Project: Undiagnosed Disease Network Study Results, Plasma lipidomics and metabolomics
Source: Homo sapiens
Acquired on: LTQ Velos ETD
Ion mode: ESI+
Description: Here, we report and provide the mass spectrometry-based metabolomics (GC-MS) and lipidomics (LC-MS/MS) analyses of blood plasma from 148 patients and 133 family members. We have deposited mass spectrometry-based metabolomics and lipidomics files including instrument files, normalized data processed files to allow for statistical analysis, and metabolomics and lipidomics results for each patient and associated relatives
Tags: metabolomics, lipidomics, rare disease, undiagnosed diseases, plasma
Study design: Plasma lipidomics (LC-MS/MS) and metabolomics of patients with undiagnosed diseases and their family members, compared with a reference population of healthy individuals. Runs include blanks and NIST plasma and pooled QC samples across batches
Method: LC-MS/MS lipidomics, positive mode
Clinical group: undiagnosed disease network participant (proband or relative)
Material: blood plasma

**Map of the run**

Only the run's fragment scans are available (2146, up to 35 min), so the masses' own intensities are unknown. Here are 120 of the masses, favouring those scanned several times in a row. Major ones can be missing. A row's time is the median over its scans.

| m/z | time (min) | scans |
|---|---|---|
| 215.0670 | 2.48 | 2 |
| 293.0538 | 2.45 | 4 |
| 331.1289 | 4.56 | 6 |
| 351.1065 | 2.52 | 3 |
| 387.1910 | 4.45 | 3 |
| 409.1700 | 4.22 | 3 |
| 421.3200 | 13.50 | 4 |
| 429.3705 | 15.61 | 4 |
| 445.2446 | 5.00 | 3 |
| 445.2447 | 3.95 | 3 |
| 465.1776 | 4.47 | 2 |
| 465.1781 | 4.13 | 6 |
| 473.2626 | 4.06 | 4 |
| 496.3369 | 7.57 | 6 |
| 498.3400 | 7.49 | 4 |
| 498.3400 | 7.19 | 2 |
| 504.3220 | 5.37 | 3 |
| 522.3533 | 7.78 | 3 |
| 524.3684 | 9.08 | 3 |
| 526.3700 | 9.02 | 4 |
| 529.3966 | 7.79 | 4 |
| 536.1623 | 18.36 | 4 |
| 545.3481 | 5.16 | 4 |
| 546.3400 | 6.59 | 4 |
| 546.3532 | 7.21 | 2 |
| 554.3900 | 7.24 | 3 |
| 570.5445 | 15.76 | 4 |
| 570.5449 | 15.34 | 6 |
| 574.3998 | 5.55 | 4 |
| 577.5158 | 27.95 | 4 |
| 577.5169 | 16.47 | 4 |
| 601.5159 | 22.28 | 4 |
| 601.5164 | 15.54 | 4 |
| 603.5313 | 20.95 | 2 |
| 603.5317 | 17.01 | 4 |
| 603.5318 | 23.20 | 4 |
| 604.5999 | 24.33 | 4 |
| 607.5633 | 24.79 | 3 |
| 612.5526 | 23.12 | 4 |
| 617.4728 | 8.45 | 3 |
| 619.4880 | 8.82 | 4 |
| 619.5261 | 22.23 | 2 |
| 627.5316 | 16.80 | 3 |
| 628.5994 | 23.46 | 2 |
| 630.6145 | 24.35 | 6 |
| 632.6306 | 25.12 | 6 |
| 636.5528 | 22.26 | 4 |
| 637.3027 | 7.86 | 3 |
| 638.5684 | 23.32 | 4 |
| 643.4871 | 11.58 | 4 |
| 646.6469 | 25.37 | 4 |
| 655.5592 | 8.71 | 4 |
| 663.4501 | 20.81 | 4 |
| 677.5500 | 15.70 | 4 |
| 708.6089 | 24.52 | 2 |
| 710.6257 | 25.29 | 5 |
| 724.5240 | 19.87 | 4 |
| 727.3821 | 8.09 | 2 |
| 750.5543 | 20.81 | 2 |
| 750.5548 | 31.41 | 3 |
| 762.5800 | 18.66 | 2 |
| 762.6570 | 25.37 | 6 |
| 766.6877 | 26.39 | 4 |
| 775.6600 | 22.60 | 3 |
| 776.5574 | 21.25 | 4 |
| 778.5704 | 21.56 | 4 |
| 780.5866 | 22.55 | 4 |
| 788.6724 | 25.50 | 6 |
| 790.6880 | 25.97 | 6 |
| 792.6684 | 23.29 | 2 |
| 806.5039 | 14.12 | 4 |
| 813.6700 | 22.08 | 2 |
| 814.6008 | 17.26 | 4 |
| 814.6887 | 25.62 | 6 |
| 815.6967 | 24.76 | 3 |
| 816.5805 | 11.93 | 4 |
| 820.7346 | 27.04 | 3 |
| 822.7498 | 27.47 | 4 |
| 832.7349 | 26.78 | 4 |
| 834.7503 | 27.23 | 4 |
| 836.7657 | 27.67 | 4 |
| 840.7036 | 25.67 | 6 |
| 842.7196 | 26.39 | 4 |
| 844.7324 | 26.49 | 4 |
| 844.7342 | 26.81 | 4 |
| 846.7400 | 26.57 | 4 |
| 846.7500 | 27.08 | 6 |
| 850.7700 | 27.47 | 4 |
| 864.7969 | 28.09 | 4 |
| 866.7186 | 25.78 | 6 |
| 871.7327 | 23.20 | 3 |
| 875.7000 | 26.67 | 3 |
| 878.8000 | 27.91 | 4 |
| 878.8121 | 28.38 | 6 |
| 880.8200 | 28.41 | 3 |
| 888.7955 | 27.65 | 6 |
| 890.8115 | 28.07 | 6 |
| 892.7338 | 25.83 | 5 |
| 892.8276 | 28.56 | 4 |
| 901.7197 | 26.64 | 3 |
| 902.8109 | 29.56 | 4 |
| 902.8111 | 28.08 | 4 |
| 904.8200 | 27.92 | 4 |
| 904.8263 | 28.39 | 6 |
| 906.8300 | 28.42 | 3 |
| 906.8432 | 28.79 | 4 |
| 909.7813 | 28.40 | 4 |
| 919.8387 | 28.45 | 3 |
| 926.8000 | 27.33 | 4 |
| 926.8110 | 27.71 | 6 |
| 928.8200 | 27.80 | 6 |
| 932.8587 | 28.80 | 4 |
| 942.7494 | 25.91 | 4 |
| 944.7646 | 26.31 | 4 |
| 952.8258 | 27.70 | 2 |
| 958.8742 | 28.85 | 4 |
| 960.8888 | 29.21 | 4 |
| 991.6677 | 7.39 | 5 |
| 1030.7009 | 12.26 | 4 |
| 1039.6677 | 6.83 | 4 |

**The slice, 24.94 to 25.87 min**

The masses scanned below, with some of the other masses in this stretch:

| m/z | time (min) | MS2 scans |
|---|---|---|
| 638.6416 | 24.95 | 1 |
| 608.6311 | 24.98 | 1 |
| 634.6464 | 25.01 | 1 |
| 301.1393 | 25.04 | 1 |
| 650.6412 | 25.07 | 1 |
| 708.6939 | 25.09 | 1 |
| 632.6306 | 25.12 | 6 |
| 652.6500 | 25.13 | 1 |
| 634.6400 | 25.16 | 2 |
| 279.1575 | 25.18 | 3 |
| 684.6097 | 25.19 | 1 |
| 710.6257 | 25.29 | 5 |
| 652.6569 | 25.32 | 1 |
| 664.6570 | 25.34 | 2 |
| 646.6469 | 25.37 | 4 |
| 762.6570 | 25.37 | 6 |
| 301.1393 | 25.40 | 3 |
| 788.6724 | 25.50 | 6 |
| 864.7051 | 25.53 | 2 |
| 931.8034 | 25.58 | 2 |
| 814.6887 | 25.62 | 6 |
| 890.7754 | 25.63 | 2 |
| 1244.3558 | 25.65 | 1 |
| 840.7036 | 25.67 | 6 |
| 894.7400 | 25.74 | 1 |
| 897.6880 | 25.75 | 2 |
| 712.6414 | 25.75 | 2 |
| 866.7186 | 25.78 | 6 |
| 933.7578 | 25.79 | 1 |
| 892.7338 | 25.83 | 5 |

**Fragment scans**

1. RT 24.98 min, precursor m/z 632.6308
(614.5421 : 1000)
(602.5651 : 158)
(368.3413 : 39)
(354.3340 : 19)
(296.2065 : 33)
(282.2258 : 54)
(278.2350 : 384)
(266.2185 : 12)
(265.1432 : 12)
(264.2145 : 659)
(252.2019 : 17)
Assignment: Ion formula C42H82NO2+; adduct and structure open. This scan alone may not settle the call. Much of the strong signal is not assigned to this ion.

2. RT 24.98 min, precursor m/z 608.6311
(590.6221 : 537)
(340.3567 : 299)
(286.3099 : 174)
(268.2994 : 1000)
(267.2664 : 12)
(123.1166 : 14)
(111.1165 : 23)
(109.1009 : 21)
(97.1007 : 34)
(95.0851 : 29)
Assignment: C40H82NO2+; most likely C40H81NO2 as [M+H]+. No structure assigned. (p = 1.00). Likely class: Fatty Acyls.
Peak formulas, by exact mass:
- 268.2994 C18H38N+
- 286.3099 C18H40NO+
- 340.3567 C22H46NO+
- 590.6221 C40H80NO+ (H2O lost)

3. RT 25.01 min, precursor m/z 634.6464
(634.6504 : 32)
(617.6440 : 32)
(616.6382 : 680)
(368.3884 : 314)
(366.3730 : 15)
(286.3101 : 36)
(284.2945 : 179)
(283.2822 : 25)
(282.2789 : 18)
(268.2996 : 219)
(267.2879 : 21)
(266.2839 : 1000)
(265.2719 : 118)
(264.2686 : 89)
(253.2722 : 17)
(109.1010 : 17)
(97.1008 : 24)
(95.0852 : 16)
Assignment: Ion formula C42H84NO2+; adduct and structure open. (p = 1.00).
Peak formulas, by exact mass:
- 264.2686 C18H34N+
- 266.2839 C18H36N+
- 268.2996 C18H38N+
- 284.2945 C18H38NO+
- 368.3884 C24H50NO+
- 616.6382 C42H82NO+ (H2O lost)
- 634.6504 C42H84NO2+ precursor

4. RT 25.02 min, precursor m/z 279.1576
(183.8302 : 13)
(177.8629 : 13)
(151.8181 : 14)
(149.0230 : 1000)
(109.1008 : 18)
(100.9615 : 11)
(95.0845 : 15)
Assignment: [M+H]+ of C16H22O4; a weak lead is Dibutyl phthalate, CCCCOC(=O)c1ccccc1C(=O)OCCCC or something close to it. (p = 0.52). Likely class: Benzene and substituted derivatives.
Peak formulas, by exact mass:
- 149.0230 C8H5O3+

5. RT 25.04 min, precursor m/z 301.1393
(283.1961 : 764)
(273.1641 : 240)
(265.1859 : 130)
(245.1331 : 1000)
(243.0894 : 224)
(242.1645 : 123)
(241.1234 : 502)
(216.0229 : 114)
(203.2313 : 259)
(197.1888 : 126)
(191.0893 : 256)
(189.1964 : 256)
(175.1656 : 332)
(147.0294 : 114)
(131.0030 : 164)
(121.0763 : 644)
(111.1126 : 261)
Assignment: Precursor loses C6H12O6 to 121.0763. Fragments with one fitting formula: 121.0763 C7H9N2+. No confident formula. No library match.

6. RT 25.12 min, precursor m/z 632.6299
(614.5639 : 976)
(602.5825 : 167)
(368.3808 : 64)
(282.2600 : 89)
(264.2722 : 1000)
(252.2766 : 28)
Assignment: Best ion formula, uncertain: C42H82NO2+. This scan alone may not settle the call. Much of the strong signal is not assigned to this ion.

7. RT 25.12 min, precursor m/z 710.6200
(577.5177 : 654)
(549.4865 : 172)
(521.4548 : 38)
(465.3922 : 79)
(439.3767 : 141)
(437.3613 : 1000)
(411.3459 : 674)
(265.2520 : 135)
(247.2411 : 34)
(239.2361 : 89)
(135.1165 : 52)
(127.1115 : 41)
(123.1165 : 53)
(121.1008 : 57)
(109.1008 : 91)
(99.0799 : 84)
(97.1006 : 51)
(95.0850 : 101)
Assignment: Fragments with one fitting formula: 135.1165 C10H15+, 123.1165 C9H15+, 121.1008 C9H13+, 109.1008 C8H13+, 97.1006 C7H13+, 95.0850 C7H11+. No confident formula. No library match.

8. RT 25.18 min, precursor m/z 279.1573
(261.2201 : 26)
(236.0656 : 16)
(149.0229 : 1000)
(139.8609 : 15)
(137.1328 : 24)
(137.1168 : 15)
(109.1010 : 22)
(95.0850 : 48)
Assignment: [M+H]+ of C16H22O4; a weak lead is Dibutyl phthalate, CCCCOC(=O)c1ccccc1C(=O)OCCCC or something close to it. (p = 0.52). Likely class: Benzene and substituted derivatives.
Peak formulas, by exact mass:
- 95.0850 C7H11+
- 149.0229 C8H5O3+

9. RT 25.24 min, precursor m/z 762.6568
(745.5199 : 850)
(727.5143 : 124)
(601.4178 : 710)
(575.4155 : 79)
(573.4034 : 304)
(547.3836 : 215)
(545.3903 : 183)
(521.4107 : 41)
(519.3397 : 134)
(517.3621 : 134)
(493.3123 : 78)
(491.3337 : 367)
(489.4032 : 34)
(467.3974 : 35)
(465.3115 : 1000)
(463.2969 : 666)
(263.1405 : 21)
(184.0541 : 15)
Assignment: Ion formula C47H88NO6+; adduct and structure open. This scan alone may not settle the call. Much of the strong signal is not assigned to this ion.

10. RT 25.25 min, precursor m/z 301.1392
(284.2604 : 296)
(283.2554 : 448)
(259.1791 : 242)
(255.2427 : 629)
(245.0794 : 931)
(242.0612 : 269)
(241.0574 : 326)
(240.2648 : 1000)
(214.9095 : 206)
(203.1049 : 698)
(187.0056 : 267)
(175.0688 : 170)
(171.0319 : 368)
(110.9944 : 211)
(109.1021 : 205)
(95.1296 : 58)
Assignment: Ion formula C16H22NaO4+; adduct and structure open. Another ion of the same compound would help confirm this.

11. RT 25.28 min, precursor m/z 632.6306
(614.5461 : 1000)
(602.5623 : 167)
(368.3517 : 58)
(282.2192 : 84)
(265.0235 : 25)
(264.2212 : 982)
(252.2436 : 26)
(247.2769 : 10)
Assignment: Ion formula C42H82NO2+; adduct and structure open. This scan alone may not settle the call. Much of the strong signal is not assigned to this ion.

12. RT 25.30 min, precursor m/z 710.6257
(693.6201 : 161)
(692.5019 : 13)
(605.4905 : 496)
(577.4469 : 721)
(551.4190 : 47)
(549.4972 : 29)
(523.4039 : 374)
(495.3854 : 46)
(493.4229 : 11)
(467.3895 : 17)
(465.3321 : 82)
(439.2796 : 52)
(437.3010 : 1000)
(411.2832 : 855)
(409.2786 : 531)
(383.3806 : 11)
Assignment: Ion formula C43H84NO6+; adduct and structure open. This scan alone may not settle the call. Much of the strong signal is not assigned to this ion.

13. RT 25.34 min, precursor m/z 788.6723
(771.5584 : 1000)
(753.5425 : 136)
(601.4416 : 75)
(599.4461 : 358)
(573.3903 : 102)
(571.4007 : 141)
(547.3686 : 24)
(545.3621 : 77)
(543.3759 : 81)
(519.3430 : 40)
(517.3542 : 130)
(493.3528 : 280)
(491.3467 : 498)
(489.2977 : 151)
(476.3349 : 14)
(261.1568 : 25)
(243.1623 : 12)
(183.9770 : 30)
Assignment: Ion formula C49H90NO6+; adduct and structure open. This scan alone may not settle the call. Much of the strong signal is not assigned to this ion.

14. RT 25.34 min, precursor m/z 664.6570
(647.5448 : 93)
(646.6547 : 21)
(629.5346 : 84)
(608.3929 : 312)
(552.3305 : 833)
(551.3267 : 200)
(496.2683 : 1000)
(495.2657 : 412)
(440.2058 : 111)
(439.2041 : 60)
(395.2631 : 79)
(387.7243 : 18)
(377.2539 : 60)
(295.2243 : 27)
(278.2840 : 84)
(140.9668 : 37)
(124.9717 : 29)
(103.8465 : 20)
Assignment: Best ion formula, uncertain: C43H86NO3+. Much of the strong signal is not assigned to this ion.

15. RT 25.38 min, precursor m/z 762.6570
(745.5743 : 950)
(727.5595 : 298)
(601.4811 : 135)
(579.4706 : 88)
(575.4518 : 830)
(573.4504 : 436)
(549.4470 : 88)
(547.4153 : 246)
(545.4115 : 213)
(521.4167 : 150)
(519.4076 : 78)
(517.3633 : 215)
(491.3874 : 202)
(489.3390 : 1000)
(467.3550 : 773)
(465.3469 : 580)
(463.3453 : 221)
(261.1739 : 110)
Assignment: Best ion formula, uncertain: C47H88NO6+. Much of the strong signal is not assigned to this ion.

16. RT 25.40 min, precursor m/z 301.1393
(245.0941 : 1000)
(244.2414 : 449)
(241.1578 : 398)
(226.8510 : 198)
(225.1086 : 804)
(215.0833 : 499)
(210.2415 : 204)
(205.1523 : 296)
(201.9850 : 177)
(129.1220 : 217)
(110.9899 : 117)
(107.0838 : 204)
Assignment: Ion formula C16H22NaO4+; adduct and structure open. Another ion of the same compound would help confirm this.

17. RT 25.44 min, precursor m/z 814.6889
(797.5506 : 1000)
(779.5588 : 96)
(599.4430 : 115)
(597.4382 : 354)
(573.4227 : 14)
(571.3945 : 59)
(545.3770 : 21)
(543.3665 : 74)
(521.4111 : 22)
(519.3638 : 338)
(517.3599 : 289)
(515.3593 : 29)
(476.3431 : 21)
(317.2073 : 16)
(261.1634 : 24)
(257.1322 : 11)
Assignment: Ion formula C51H92NO6+; adduct and structure open. This scan alone may not settle the call. Much of the strong signal is not assigned to this ion.

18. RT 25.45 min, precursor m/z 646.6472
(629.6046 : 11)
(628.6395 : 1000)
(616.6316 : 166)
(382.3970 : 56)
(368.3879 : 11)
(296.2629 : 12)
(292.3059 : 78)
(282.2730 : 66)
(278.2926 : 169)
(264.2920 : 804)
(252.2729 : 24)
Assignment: Ion formula C43H84NO2+; adduct and structure open. This scan alone may not settle the call.

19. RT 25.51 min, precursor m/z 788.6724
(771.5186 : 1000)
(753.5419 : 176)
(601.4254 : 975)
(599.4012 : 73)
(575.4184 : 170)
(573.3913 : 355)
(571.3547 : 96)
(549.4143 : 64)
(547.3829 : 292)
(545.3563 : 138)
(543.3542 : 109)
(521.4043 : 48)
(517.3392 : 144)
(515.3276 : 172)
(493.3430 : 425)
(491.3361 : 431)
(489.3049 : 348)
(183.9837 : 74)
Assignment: Best ion formula, uncertain: C49H90NO6+. Much of the strong signal is not assigned to this ion.

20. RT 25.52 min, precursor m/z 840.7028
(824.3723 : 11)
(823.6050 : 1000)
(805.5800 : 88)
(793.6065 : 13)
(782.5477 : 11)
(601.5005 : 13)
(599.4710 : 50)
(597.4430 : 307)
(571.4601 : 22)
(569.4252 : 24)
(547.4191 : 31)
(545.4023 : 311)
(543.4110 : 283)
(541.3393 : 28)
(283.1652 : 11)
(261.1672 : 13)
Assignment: Best ion formula, uncertain: C53H94NO6+. Much of the strong signal is not assigned to this ion.

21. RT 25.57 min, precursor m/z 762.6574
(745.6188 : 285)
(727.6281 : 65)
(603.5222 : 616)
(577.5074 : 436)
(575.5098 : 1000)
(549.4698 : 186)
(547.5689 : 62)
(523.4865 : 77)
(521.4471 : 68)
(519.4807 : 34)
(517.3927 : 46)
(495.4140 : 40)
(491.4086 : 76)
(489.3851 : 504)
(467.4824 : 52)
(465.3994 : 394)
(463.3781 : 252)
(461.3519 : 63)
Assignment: Best ion formula, uncertain: C47H88NO6+. (p = 0.88). Likely class: Glycerolipids.
Peak formulas, by exact mass:
- 463.3781 C29H51O4+
- 467.4824 C31H63O2+
- 491.4086 C31H55O4+
- 577.5074 C36H67NO4+•
- 603.5222 C38H69NO4+•

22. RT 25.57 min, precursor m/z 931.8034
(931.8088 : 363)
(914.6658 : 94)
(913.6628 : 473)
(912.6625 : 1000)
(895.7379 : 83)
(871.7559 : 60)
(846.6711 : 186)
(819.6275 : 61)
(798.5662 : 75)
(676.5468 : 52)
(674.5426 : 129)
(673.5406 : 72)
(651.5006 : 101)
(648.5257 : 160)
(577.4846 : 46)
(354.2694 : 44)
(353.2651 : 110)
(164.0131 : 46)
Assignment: Best ion formula, uncertain: C57H107N2O7+. Another ion of the same compound would help confirm this.

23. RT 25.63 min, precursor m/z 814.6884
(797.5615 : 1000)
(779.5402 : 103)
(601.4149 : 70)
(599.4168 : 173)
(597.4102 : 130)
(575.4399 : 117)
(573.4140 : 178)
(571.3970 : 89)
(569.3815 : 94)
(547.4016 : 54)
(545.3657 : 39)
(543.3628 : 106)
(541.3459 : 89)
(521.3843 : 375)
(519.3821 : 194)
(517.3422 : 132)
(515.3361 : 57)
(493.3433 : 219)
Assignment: Best ion formula, uncertain: C51H92NO6+. This scan alone may not settle the call. Much of the strong signal is not assigned to this ion.

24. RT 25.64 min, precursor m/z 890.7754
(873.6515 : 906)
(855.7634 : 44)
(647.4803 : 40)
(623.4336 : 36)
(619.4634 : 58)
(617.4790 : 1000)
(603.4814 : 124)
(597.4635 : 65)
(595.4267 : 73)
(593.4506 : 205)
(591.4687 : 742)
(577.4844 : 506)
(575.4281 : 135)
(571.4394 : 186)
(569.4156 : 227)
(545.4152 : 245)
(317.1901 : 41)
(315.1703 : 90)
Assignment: Best ion formula, uncertain: C55H104NO7+. This scan alone may not settle the call. Much of the strong signal is not assigned to this ion.

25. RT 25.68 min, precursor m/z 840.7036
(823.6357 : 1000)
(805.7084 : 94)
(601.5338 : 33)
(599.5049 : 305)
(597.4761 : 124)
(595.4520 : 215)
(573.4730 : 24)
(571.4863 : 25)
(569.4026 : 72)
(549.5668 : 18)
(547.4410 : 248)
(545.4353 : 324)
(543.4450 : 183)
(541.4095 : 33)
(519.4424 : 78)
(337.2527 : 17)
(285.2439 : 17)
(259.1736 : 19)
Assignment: Best ion formula, uncertain: C53H94NO6+. Much of the strong signal is not assigned to this ion.

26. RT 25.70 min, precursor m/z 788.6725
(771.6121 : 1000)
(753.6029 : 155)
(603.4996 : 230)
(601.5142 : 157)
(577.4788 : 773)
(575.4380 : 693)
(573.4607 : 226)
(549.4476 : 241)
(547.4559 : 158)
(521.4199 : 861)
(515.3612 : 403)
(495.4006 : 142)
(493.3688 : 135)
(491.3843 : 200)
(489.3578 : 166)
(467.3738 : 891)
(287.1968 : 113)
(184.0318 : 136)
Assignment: Best ion formula, uncertain: C49H90NO6+.

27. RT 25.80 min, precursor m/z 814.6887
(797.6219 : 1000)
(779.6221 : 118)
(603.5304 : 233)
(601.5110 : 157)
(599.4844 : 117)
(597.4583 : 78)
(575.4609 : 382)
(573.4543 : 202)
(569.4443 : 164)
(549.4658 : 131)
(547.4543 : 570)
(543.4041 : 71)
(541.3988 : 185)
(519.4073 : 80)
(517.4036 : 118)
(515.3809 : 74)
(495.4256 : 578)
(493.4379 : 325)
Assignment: Best ion formula, uncertain: C51H92NO6+.

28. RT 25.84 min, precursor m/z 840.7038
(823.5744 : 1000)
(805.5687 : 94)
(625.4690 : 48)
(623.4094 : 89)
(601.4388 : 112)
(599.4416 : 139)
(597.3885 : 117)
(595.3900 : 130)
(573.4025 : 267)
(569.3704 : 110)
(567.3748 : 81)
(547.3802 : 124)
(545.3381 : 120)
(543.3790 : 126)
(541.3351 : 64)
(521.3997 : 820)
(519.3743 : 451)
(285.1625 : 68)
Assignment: Best ion formula, uncertain: C53H94NO6+. This scan alone may not settle the call. Much of the strong signal is not assigned to this ion.

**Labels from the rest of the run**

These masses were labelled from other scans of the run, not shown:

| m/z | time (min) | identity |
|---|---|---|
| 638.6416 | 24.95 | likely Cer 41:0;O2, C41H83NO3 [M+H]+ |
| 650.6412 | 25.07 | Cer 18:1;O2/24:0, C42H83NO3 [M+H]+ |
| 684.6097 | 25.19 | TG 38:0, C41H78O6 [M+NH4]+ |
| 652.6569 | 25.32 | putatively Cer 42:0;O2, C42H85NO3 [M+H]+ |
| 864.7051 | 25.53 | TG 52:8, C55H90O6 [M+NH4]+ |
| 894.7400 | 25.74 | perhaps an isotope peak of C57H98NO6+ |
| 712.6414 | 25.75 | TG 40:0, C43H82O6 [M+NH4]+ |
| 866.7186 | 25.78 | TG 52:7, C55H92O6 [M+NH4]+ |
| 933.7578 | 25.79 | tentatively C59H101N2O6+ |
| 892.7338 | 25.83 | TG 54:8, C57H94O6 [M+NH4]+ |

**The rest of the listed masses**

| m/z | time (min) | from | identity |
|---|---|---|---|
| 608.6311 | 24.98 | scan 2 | probably C40H81NO2 [M+H]+ |
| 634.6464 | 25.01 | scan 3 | C42H84NO2+ |
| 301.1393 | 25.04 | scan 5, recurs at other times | no label (perhaps background, or a peak's tail) |
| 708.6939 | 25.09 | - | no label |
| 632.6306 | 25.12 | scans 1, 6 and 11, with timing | probably [M+H-H2O]+ of the molecule that gives 650.6412 (Cer 18:1;O2/24:0) |
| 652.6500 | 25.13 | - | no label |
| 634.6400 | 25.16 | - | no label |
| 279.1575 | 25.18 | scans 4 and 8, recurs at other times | tentatively Dibutyl phthalate or an isomer, C16H22O4 [M+H]+, usually a lab contaminant (perhaps background, or a peak's tail) |
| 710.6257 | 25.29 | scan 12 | probably C43H84NO6+ (the spectrum may be mixed) |
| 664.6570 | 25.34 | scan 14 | tentatively C43H86NO3+ (the spectrum may be mixed) |
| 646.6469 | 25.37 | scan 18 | probably C43H84NO2+ |
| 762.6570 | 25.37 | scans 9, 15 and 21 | probably C47H88NO6+ (the spectrum may be mixed) |
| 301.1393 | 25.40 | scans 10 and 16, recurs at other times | probably C16H22NaO4+ (perhaps background, or a peak's tail) |
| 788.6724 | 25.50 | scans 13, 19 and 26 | probably C49H90NO6+ (the spectrum may be mixed) |
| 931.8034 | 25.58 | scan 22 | tentatively C57H107N2O7+ |
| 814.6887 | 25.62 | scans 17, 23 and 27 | probably C51H92NO6+ (the spectrum may be mixed) |
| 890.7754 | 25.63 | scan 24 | tentatively C55H104NO7+ (the spectrum may be mixed) |
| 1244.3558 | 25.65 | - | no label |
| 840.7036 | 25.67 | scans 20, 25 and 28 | tentatively C53H94NO6+ (the spectrum may be mixed) |
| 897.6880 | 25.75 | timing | probably [M+Na]+ of the molecule that gives 892.7338 (TG 54:8) |

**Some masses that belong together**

- At 25.07 min, 2 masses probably come from one molecule, Cer 18:1;O2/24:0 (C42H83NO3): 650.6412 [M+H]+ and 632.6306 [M+H-H2O]+.
- At 25.83 min, 2 masses probably come from one molecule, TG 54:8 (C57H94O6): 892.7338 [M+NH4]+ and 897.6880 [M+Na]+.